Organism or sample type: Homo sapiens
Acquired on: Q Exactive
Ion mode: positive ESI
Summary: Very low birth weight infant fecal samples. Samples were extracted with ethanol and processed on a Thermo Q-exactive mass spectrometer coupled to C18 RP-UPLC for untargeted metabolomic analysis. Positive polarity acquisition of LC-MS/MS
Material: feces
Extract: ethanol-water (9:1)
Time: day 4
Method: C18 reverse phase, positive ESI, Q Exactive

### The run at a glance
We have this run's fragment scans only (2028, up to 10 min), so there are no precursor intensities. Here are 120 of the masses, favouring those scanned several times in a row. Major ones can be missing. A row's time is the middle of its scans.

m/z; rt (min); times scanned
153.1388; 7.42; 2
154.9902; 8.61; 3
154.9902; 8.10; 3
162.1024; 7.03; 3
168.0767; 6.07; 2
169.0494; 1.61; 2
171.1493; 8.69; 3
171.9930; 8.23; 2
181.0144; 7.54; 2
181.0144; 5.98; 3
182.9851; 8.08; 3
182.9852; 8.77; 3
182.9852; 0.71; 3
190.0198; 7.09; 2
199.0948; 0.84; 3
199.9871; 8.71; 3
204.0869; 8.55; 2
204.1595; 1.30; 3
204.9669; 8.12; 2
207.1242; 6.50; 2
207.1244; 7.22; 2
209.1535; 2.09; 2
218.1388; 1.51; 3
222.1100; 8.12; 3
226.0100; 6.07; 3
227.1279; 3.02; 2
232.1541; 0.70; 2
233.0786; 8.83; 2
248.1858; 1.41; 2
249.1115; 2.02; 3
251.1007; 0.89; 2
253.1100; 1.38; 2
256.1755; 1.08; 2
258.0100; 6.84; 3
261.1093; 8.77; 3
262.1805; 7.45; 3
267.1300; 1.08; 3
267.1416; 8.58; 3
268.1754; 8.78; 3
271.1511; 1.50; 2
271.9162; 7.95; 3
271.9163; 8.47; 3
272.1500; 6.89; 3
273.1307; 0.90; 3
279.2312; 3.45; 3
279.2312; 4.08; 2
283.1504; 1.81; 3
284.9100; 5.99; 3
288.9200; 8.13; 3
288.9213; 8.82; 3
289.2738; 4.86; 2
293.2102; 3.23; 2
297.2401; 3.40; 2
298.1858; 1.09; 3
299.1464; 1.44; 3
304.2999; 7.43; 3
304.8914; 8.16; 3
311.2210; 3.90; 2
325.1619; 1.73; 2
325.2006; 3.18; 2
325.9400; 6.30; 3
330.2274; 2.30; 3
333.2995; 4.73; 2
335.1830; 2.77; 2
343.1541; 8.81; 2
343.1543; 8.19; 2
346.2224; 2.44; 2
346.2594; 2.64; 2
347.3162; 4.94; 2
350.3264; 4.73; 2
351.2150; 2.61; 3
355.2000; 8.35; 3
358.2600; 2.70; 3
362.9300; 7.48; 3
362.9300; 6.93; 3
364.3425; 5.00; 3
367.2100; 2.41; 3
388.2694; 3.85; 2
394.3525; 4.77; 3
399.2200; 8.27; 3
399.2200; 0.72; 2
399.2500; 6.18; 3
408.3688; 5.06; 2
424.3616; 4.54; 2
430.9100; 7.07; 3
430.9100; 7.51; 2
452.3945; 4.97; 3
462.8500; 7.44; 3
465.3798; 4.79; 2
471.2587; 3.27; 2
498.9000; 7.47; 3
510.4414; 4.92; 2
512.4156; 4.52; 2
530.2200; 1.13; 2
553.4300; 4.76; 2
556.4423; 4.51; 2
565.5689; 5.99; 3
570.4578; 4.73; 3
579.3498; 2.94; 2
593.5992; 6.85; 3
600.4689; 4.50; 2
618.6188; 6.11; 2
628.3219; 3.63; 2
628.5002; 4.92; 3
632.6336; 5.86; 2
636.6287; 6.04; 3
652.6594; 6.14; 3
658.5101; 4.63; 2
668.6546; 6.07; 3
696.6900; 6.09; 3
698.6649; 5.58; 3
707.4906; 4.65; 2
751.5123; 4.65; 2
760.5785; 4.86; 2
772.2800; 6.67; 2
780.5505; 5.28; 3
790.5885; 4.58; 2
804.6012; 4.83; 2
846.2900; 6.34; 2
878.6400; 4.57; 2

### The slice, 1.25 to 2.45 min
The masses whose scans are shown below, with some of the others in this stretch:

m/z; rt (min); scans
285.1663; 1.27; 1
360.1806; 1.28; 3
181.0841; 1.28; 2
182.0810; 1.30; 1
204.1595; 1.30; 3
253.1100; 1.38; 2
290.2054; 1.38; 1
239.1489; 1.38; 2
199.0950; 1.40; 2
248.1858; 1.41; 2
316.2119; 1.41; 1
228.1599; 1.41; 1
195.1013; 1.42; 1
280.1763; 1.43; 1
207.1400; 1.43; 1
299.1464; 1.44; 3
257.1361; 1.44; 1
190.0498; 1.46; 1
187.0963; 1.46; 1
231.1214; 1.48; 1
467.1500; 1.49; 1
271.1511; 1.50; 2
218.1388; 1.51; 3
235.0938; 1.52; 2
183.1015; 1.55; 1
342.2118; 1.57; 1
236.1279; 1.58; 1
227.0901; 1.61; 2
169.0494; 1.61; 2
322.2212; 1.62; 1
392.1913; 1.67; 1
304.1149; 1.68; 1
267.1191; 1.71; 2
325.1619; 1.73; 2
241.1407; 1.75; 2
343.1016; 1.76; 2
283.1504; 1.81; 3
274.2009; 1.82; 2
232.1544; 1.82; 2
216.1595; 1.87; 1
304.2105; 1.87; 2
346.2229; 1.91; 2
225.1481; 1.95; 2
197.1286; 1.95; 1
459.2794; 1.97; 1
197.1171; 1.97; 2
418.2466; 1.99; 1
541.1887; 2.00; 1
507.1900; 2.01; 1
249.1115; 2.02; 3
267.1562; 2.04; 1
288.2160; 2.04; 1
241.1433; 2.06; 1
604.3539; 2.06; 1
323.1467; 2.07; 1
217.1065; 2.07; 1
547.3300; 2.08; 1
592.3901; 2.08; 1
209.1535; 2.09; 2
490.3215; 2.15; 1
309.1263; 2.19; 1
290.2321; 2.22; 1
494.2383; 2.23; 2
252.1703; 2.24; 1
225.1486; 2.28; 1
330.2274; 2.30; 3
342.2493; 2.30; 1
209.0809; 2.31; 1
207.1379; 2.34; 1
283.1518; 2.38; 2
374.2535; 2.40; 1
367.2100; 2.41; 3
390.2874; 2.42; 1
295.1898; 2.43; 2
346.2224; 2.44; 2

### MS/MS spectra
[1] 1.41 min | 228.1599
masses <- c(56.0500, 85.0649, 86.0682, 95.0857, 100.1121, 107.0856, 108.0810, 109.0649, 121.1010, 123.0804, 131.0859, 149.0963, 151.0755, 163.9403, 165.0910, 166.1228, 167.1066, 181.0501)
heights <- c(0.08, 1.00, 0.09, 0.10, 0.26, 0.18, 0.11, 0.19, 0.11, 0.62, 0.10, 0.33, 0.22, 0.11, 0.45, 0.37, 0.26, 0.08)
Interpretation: Tentative composition C12H22NO3+.
Annotated peaks:
- 167.1066 C10H15O2+ (C2H7NO lost)
- 166.1228 C10H16NO+ (C2H6O2 lost)
- 165.0910 C10H13O2+
- 151.0755 C9H11O2+
- 149.0963 C10H13O+
- 131.0859 C10H11+
- 123.0804 C8H11O+
- 121.1010 C9H13+
- 109.0649 C7H9O+
- 108.0810 C7H10N+
- 107.0856 C8H11+
- 100.1121 C6H14N+
- 95.0857 C7H11+
- 85.0649 C5H9O+
- 56.0500 C3H6N+

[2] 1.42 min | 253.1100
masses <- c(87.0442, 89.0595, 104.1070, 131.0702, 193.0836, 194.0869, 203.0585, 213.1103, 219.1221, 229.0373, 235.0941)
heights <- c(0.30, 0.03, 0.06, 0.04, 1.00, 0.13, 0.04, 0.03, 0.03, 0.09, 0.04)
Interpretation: Fragments with one fitting formula: 87.0442 C4H7O2+.

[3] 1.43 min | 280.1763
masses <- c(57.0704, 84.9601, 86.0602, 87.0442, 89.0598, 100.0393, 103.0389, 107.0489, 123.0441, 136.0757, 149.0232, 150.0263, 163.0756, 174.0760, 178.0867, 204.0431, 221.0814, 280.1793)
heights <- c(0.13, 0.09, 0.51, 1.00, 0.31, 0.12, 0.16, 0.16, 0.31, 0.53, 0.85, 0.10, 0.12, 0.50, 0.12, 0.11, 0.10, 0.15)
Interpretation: Likely formula C12H25NO6 ([M+H]+, ion C12H26NO6+). A better scan would help confirm this.
Ranked candidates for C12H25NO6 [M+H]+:
- NCCCC(=O)OCCOCCOCCOCCO (0.29)
- CC(=O)NCCOCCOCCOCCOCCO (in silico) (0.07)
- 4-[2-[2-[2-(2-hydroxyethoxy)ethoxy]ethoxy]ethoxy]butanamide, NC(=O)CCCOCCOCCOCCOCCO (0.04)
- none of these (0.60)
Annotated peaks:
- 178.0867 C10H12NO2+
- 163.0756 C10H11O2+
- 136.0757 C8H10NO+
- 123.0441 C7H7O2+
- 107.0489 C7H7O+
- 103.0389 C4H7O3+
- 100.0393 C4H6NO2+
- 89.0598 C4H9O2+
- 87.0442 C4H7O2+
- 86.0602 C4H8NO+
- 57.0704 C4H9+

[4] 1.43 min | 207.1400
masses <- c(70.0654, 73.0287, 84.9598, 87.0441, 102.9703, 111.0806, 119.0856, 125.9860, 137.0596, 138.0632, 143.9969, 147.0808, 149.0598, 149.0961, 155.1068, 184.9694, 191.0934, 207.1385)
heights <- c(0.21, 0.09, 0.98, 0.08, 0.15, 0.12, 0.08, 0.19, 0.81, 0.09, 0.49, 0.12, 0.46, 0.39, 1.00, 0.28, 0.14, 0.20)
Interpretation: Fragments with one fitting formula: 155.1068 C9H15O2+, 111.0806 C7H11O+, 87.0441 C4H7O2+, 73.0287 C3H5O2+.

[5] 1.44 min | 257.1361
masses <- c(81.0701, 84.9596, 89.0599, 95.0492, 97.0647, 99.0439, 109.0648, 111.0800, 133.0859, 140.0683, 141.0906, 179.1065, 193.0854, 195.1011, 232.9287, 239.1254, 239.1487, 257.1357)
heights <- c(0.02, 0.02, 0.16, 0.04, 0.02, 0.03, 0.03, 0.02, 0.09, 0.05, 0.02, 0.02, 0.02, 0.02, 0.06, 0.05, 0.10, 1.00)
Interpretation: Tentative composition C11H22NaO5+. A better scan would help confirm this.
Annotated peaks:
- 257.1357 precursor
- 239.1254 C11H20NaO4+ (H2O lost)
- 179.1065 C11H15O2+
- 141.0906 C8H13O2+
- 133.0859 C6H13O3+
- 111.0800 C7H11O+
- 109.0648 C7H9O+
- 99.0439 C5H7O2+
- 97.0647 C6H9O+
- 95.0492 C6H7O+
- 89.0599 C4H9O2+
- 81.0701 C6H9+

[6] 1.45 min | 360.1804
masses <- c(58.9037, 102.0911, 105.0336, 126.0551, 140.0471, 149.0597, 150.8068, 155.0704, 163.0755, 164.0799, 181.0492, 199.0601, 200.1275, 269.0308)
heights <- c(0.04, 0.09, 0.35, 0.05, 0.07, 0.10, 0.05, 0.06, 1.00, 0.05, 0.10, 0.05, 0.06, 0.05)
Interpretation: Likely formula C20H22O5 ([M+NH4]+, ion C20H26NO5+). Likely class: Benzene and substituted derivatives.
Annotated peaks:
- 200.1275 C10H18NO3+
- 199.0601 C9H11O5+
- 181.0492 C9H9O4+
- 163.0755 C10H11O2+
- 155.0704 C8H11O3+
- 149.0597 C9H9O2+
- 105.0336 C7H5O+

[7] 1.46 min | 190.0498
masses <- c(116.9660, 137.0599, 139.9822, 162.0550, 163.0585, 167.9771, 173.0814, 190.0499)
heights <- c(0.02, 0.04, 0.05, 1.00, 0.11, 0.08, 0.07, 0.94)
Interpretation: [M+H]+ of C10H7NO3, probably Kynurenic acid, O=C(O)c1cc(=O)c2ccccc2[nH]1. A better scan would help confirm this.
Ranked candidates for C10H7NO3 [M+H]+:
- Kynurenic acid, O=C(O)c1cc(=O)c2ccccc2[nH]1 (0.72)
- none of these (0.28)
Annotated peaks:
- 190.0499 precursor
- 162.0550 C9H8NO2+ (CO lost)

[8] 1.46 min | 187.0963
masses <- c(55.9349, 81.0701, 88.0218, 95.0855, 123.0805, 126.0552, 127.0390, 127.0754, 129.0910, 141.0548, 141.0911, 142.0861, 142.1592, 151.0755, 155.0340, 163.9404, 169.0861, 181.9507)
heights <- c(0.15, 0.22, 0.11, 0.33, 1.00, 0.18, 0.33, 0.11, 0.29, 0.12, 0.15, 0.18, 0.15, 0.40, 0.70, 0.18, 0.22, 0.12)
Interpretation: Likely formula C9H14O4 ([M+H]+, ion C9H15O4+).
Annotated peaks:
- 169.0861 C9H13O3+ (H2O lost)
- 151.0755 C9H11O2+ (2 H2O lost)
- 141.0911 C8H13O2+ (CH2O2 lost)
- 141.0548 C7H9O3+ (C2H6O lost)
- 129.0910 C7H13O2+ (C2H2O2 lost)
- 127.0754 C7H11O2+ (C2H4O2 lost)
- 127.0390 C6H7O3+ (C3H8O lost)
- 123.0805 C8H11O+ (CH2O2 + H2O lost)
- 95.0855 C7H11+ (C2H4O4 lost)
- 81.0701 C6H9+

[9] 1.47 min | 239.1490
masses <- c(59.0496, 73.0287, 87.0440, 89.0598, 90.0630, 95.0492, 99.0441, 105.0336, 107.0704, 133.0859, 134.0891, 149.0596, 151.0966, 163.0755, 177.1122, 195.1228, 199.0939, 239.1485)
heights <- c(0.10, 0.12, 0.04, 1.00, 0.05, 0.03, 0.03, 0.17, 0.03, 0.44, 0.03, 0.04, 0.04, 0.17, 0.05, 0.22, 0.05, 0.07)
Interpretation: [M+H]+ of C10H22O6, probably pentaethylene glycol, OCCOCCOCCOCCOCCO. Likely class: Organooxygen compounds.
Ranked candidates for C10H22O6 [M+H]+:
- pentaethylene glycol, OCCOCCOCCOCCOCCO (0.84)
- none of these (0.16)
Annotated peaks:
- 239.1485 precursor
- 195.1228 C8H19O5+ (C2H4O lost)
- 177.1122 C8H17O4+ (C2H6O2 lost)
- 151.0966 C6H15O4+ (C4H8O2 lost)
- 133.0859 C6H13O3+
- 105.0336 C7H5O+
- 89.0598 C4H9O2+
- 73.0287 C3H5O2+
- 59.0496 C3H7O+

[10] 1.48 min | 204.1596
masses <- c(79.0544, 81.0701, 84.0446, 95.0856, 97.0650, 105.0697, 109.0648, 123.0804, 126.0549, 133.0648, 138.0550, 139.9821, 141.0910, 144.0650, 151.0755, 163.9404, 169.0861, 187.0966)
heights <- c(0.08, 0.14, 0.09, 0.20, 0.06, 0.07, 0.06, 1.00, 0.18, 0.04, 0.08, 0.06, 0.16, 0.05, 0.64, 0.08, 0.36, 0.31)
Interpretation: Likely formula C10H18O3 ([M+NH4]+, ion C10H22NO3+).
Annotated peaks:
- 141.0910 C8H13O2+
- 123.0804 C8H11O+
- 109.0648 C7H9O+
- 105.0697 C8H9+
- 97.0650 C6H9O+
- 95.0856 C7H11+
- 81.0701 C6H9+
- 79.0544 C6H7+

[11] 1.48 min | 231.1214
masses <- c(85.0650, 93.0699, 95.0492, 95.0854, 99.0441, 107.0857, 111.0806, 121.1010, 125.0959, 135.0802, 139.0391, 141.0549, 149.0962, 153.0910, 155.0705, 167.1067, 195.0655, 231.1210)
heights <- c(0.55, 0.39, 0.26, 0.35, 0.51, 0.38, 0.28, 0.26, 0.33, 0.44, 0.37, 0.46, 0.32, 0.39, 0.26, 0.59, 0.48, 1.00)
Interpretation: Precursor loses CH2O2 + H2O to 167.1067. Fragments with one fitting formula: 155.0705 C8H11O3+, 141.0549 C7H9O3+, 121.1010 C9H13+, 111.0806 C7H11O+, 107.0857 C8H11+, 95.0854 C7H11+, 93.0699 C7H9+, 85.0650 C5H9O+.

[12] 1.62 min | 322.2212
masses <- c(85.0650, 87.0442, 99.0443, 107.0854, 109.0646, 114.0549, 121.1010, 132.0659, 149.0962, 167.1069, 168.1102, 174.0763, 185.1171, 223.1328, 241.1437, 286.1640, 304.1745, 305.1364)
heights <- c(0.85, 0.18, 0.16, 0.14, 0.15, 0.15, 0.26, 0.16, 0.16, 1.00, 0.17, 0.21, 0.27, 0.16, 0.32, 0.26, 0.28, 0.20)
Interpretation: Composition C15H32NO6+; not identified further.
Annotated peaks:
- 241.1437 C13H21O4+
- 223.1328 C13H19O3+
- 174.0763 C7H12NO4+
- 167.1069 C10H15O2+
- 149.0962 C10H13O+
- 121.1010 C9H13+
- 109.0646 C7H9O+
- 107.0854 C8H11+
- 99.0443 C5H7O2+
- 87.0442 C4H7O2+
- 85.0650 C5H9O+

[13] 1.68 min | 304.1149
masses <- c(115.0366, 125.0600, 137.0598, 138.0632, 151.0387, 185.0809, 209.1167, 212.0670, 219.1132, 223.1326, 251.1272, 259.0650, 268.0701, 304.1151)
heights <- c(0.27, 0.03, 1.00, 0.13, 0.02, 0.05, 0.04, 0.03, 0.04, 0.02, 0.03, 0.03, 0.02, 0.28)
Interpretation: Likely formula C14H19NO5 ([M+Na]+, ion C14H19NNaO5+).
Annotated peaks:
- 304.1151 precursor
- 185.0809 C9H13O4+
- 137.0598 C8H9O2+
- 115.0366 C3H8NaO3+

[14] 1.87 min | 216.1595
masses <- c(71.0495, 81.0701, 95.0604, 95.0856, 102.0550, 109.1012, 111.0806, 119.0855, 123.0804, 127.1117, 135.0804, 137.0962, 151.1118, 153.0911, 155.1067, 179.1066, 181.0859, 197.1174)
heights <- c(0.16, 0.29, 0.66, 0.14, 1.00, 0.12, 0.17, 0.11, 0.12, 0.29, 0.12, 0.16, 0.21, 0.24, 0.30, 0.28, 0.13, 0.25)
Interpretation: Composition C11H22NO3+; not identified further.
Annotated peaks:
- 155.1067 C9H15O2+ (C2H7NO lost)
- 153.0911 C9H13O2+
- 151.1118 C10H15O+
- 137.0962 C9H13O+
- 135.0804 C9H11O+
- 127.1117 C8H15O+ (C3H7NO2 lost)
- 123.0804 C8H11O+
- 119.0855 C9H11+
- 111.0806 C7H11O+
- 109.1012 C8H13+
- 102.0550 C4H8NO2+
- 95.0856 C7H11+
- 81.0701 C6H9+
- 71.0495 C4H7O+

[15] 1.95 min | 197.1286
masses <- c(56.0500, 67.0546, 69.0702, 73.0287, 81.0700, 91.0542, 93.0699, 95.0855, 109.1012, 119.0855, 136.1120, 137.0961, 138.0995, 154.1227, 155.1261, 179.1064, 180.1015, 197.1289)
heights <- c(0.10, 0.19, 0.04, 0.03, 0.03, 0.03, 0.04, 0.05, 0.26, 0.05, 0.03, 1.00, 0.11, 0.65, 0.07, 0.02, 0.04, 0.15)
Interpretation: Composition C10H17N2O2+; not identified further.
Annotated peaks:
- 197.1289 precursor
- 154.1227 C9H16NO+ (HNCO lost)
- 137.0961 C9H13O+ (CH4N2O lost)
- 119.0855 C9H11+ (CH6N2O2 lost)
- 109.1012 C8H13+ (C2H4N2O2 lost)
- 95.0855 C7H11+
- 93.0699 C7H9+
- 69.0702 C5H9+
- 67.0546 C5H7+
- 56.0500 C3H6N+

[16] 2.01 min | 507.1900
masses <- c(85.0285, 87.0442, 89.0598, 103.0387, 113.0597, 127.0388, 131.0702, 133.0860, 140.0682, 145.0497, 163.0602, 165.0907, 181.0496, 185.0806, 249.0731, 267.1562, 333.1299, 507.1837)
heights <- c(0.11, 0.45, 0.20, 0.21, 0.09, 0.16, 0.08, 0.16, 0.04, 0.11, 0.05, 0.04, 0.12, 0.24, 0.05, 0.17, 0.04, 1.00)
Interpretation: Fragments with one fitting formula: 103.0387 C4H7O3+, 89.0598 C4H9O2+, 87.0442 C4H7O2+, 85.0285 C4H5O2+. Commonly read as 89.0598 (polyethylene glycol unit), though other structures fit.

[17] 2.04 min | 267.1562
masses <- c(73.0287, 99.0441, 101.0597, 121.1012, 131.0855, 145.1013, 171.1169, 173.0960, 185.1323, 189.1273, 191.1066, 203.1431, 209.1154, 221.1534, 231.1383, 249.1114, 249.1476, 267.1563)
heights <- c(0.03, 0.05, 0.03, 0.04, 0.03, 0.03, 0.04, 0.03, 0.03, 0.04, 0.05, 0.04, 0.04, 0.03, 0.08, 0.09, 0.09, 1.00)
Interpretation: Tentative composition C13H24NaO4+. A better scan would help confirm this.
Annotated peaks:
- 267.1563 precursor
- 249.1476 C13H22NaO3+ (H2O lost)
- 209.1154 C10H18NaO3+ (C3H6O lost)
- 189.1273 C13H17O+
- 171.1169 C13H15+
- 145.1013 C11H13+
- 131.0855 C10H11+
- 121.1012 C9H13+
- 101.0597 C5H9O2+
- 99.0441 C5H7O2+
- 73.0287 C3H5O2+

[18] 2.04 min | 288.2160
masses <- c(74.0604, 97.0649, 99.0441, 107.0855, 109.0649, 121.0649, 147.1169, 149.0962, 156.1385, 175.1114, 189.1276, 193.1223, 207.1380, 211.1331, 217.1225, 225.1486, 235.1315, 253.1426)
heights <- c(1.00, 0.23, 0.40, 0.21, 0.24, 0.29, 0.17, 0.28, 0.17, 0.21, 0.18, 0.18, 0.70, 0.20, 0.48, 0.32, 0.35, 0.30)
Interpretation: Tentative composition C15H30NO4+. A better scan would help confirm this.
Annotated peaks:
- 225.1486 C13H21O3+
- 211.1331 C12H19O3+
- 207.1380 C13H19O2+
- 193.1223 C12H17O2+
- 189.1276 C13H17O+
- 175.1114 C12H15O+
- 156.1385 C9H18NO+
- 149.0962 C10H13O+
- 147.1169 C11H15+
- 121.0649 C8H9O+
- 109.0649 C7H9O+
- 107.0855 C8H11+
- 99.0441 C5H7O2+
- 97.0649 C6H9O+

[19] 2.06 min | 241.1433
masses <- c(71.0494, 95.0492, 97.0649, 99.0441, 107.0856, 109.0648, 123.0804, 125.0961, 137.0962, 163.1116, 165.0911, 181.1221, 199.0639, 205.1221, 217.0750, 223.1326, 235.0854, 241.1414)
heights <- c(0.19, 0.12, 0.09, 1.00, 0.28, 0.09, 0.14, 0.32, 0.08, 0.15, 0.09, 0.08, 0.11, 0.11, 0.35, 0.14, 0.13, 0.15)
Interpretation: Likely formula C13H20O4 ([M+H]+, ion C13H21O4+).
Ranked candidates for C13H20O4 [M+H]+:
- 6,6-dimethylundecane-2,5,7,10-tetrone, CC(=O)CCC(=O)C(C)(C)C(=O)CCC(C)=O (in silico) (0.11)
- none of these (0.89)
Annotated peaks:
- 241.1414 precursor
- 223.1326 C13H19O3+ (H2O lost)
- 205.1221 C13H17O2+ (2 H2O lost)
- 181.1221 C11H17O2+ (C2H4O2 lost)
- 165.0911 C10H13O2+ (C3H8O2 lost)
- 163.1116 C11H15O+ (C2H6O3 lost)
- 137.0962 C9H13O+
- 125.0961 C8H13O+
- 123.0804 C8H11O+
- 109.0648 C7H9O+
- 107.0856 C8H11+
- 99.0441 C5H7O2+
- 97.0649 C6H9O+
- 95.0492 C6H7O+
- 71.0494 C4H7O+

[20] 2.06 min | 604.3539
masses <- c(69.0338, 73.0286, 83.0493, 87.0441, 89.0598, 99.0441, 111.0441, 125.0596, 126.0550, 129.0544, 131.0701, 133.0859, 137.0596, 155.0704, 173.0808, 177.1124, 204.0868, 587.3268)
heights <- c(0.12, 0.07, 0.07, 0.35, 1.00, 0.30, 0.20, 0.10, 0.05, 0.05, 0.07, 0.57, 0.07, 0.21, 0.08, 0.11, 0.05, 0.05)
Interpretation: Likely formula C26H50O14 ([M+NH4]+, ion C26H54NO14+).
Ranked candidates for C26H50O14 [M+NH4]+:
- OCCOCCOCCOCCOCCOC1COC2C(OCCOCCOCCOCCOCCO)COC12 (in silico) (0.11)
- OCCOCCOCCOCCOCCOCCOC1COC2C(OCCOCCOCCOCCO)COC12 (in silico) (0.04)
- none of these (0.85)
Annotated peaks:
- 587.3268 C26H51O14+ (NH3 lost)
- 204.0868 C8H14NO5+
- 177.1124 C8H17O4+
- 173.0808 C8H13O4+
- 155.0704 C8H11O3+
- 137.0596 C8H9O2+
- 133.0859 C6H13O3+
- 131.0701 C6H11O3+
- 129.0544 C6H9O3+
- 125.0596 C7H9O2+
- 111.0441 C6H7O2+
- 99.0441 C5H7O2+
- 89.0598 C4H9O2+
- 87.0441 C4H7O2+
- 83.0493 C5H7O+
- 73.0286 C3H5O2+
- 69.0338 C4H5O+

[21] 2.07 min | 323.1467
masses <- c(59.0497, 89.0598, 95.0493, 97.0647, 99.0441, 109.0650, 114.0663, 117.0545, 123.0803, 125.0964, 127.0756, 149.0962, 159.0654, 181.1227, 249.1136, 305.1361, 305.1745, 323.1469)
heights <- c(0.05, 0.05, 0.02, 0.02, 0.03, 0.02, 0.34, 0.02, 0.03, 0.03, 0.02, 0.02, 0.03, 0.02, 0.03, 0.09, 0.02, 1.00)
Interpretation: Composition C15H24NaO6+; not identified further. A better scan would help confirm this.

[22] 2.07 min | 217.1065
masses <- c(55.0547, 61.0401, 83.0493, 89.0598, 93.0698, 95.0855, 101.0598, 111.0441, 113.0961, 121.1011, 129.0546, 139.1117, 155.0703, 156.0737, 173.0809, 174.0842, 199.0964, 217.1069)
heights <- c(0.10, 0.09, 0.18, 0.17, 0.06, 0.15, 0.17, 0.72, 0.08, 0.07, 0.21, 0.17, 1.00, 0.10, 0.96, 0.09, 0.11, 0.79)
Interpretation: Tentatively Lactone G (AA-DEG), O=C1CCCCC(=O)OCCOCCO1 (C10H16O5, [M+H]+).
Ranked candidates for C10H16O5 [M+H]+:
- Lactone G (AA-DEG), O=C1CCCCC(=O)OCCOCCO1 (0.61)
- none of these (0.39)
Annotated peaks:
- 217.1069 precursor
- 199.0964 C10H15O4+ (H2O lost)
- 173.0809 C8H13O4+ (C2H4O lost)
- 155.0703 C8H11O3+ (C2H6O2 lost)
- 139.1117 C9H15O+ (CH2O4 lost)
- 129.0546 C6H9O3+ (C4H8O2 lost)
- 121.1011 C9H13+ (CH4O5 lost)
- 113.0961 C7H13O+
- 111.0441 C6H7O2+
- 101.0598 C5H9O2+
- 95.0855 C7H11+
- 93.0698 C7H9+
- 89.0598 C4H9O2+
- 83.0493 C5H7O+
- 55.0547 C4H7+

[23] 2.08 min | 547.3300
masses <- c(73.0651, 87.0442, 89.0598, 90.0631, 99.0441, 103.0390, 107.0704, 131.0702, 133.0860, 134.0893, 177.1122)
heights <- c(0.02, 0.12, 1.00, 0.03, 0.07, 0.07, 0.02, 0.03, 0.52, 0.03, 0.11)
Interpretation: [M+H]+ of C24H50O13, probably dodecaethylene glycol, OCCOCCOCCOCCOCCOCCOCCOCCOCCOCCOCCOCCO. Likely class: Organooxygen compounds.
Ranked candidates for C24H50O13 [M+H]+:
- dodecaethylene glycol, OCCOCCOCCOCCOCCOCCOCCOCCOCCOCCOCCOCCO (0.83)
- none of these (0.17)
Annotated peaks:
- 177.1122 C8H17O4+
- 133.0860 C6H13O3+
- 103.0390 C4H7O3+
- 99.0441 C5H7O2+
- 89.0598 C4H9O2+
- 87.0442 C4H7O2+

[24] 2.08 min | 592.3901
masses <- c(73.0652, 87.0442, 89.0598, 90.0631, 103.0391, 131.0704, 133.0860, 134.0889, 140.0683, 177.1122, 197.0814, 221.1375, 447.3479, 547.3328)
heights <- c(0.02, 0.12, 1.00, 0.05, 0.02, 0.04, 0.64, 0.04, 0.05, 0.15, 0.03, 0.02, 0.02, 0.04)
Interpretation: Likely formula C26H54O13 ([M+NH4]+, ion C26H58NO13+). Likely class: Organooxygen compounds.
Ranked candidates for C26H54O13 [M+NH4]+:
- CCOCCOCCOCCOCCOCCOCCOCCOCCOCCOCCOCCOCCO (0.43)
- OCCOCCOCCOCCOCCOCCCCOCCOCCOCCOCCOCCOCCO (0.05)
- none of these (0.52)
Annotated peaks:
- 177.1122 C8H17O4+
- 133.0860 C6H13O3+
- 89.0598 C4H9O2+
- 87.0442 C4H7O2+

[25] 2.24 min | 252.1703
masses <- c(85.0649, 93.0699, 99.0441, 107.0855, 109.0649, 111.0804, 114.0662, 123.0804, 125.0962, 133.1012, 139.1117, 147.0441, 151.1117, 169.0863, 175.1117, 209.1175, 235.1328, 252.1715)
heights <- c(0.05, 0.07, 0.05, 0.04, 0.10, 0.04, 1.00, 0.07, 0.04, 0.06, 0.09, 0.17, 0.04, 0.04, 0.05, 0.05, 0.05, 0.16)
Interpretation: Fragments with one fitting formula: 133.1012 C10H13+, 93.0699 C7H9+, 85.0649 C5H9O+. Ranked ion formulas (unconfirmed): C13H22N3O2+, score 0.19.

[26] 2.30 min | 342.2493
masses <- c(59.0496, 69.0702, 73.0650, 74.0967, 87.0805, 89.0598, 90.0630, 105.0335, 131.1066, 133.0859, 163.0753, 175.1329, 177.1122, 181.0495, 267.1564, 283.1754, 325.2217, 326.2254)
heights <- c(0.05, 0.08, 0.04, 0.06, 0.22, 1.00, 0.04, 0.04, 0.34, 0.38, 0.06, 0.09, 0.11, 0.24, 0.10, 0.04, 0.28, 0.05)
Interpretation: Likely formula C15H32O7 ([M+NH4]+, ion C15H36NO7+). Likely class: Organooxygen compounds.
Ranked candidates for C15H32O7 [M+NH4]+:
- CCCOCCOCCOCCOCCOCCOCCO (0.38)
- CC(C)OCCOCCOCCOCCOCCOCCO (0.04)
- none of these (0.58)
Annotated peaks:
- 325.2217 C15H33O7+ (NH3 lost)
- 177.1122 C8H17O4+
- 175.1329 C9H19O3+
- 163.0753 C10H11O2+
- 133.0859 C6H13O3+
- 131.1066 C7H15O2+
- 105.0335 C7H5O+
- 89.0598 C4H9O2+
- 87.0805 C5H11O+
- 73.0650 C4H9O+
- 69.0702 C5H9+
- 59.0496 C3H7O+

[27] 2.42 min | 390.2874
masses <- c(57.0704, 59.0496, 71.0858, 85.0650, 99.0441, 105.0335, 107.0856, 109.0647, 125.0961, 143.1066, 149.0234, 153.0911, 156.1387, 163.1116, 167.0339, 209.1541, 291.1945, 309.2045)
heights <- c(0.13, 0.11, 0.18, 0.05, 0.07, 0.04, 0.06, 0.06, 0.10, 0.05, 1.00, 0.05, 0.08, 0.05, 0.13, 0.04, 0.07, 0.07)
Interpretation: Composition C20H40NO6+; not identified further.
Annotated peaks:
- 309.2045 C18H29O4+
- 291.1945 C18H27O3+
- 209.1541 C13H21O2+
- 167.0339 C8H7O4+
- 163.1116 C11H15O+
- 156.1387 C9H18NO+
- 153.0911 C9H13O2+
- 149.0234 C8H5O3+
- 143.1066 C8H15O2+
- 125.0961 C8H13O+
- 109.0647 C7H9O+
- 107.0856 C8H11+
- 99.0441 C5H7O2+
- 85.0650 C5H9O+
- 71.0858 C5H11+
- 59.0496 C3H7O+
- 57.0704 C4H9+

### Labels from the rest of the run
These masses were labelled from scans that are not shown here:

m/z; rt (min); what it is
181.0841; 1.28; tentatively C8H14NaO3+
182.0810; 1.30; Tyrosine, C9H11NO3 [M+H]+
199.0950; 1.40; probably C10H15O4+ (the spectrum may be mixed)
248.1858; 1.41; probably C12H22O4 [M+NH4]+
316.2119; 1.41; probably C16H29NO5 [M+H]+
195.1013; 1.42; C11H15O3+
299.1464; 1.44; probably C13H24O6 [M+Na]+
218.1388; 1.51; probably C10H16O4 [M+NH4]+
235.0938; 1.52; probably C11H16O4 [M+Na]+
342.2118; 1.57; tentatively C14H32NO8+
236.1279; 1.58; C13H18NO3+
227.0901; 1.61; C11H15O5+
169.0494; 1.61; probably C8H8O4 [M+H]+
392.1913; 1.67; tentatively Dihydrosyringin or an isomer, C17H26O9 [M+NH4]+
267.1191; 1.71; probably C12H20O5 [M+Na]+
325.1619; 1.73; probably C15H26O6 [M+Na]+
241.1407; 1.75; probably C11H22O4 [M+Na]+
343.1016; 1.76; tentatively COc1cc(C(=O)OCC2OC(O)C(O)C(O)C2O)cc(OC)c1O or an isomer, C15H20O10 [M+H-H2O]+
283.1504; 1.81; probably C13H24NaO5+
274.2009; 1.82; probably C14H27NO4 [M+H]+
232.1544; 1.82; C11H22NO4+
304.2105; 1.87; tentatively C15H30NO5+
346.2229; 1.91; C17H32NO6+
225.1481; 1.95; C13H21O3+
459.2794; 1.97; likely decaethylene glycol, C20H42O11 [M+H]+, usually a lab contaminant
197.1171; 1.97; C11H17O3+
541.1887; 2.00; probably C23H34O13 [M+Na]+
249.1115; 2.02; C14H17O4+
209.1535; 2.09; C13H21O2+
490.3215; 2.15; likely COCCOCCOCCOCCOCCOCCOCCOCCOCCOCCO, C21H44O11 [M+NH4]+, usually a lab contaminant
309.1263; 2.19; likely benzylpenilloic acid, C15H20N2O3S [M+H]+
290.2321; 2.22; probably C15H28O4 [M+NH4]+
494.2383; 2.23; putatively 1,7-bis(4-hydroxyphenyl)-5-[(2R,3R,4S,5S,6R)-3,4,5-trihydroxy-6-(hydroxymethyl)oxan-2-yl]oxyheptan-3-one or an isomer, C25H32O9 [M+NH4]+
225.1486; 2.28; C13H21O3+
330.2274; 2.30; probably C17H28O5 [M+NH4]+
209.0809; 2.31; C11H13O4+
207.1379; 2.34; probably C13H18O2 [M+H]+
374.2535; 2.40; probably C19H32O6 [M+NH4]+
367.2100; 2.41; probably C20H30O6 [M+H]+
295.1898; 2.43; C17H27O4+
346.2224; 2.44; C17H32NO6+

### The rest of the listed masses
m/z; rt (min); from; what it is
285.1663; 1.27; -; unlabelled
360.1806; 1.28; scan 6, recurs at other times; probably C20H22O5 [M+NH4]+ (perhaps background, or a peak's tail)
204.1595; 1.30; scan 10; probably C10H18O3 [M+NH4]+
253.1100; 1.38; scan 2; unlabelled
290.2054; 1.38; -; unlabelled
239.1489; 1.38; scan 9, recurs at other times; likely pentaethylene glycol, C10H22O6 [M+H]+, usually a lab contaminant (perhaps background, or a peak's tail)
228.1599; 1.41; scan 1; tentatively C12H22NO3+
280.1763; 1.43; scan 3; probably C12H25NO6 [M+H]+
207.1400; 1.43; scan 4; unlabelled
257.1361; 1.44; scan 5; tentatively C11H22NaO5+
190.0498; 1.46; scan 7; likely Kynurenic acid, C10H7NO3 [M+H]+
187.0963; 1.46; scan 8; probably C9H14O4 [M+H]+
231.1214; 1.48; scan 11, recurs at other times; unlabelled (perhaps background, or a peak's tail)
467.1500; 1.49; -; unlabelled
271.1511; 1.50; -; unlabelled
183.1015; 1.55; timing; probably [M+H-H2O]+ of the molecule that gives 218.1388 (C10H16O4)
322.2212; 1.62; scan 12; C15H32NO6+
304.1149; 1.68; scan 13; probably C14H19NO5 [M+Na]+
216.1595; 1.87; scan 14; C11H22NO3+
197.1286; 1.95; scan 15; C10H17N2O2+
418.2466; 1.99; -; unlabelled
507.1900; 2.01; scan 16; unlabelled
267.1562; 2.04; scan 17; tentatively C13H24NaO4+
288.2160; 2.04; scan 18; tentatively C15H30NO4+
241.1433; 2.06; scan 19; probably C13H20O4 [M+H]+
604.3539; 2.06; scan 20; probably C26H50O14 [M+NH4]+
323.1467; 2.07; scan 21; probably C15H24NaO6+
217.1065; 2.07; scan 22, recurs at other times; tentatively Lactone G (AA-DEG), C10H16O5 [M+H]+, usually a lab contaminant (perhaps background, or a peak's tail)
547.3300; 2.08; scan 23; likely dodecaethylene glycol, C24H50O13 [M+H]+, usually a lab contaminant
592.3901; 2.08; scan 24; probably C26H54O13 [M+NH4]+, in a PEG-type series, so probably a contaminant
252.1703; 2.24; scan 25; unlabelled
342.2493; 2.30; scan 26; probably C15H32O7 [M+NH4]+
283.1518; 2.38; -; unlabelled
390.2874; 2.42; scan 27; C20H40NO6+

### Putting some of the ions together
- At 1.51 min, 2 masses probably come from one molecule, C10H16O4: 218.1388 [M+NH4]+ and 183.1015 [M+H-H2O]+.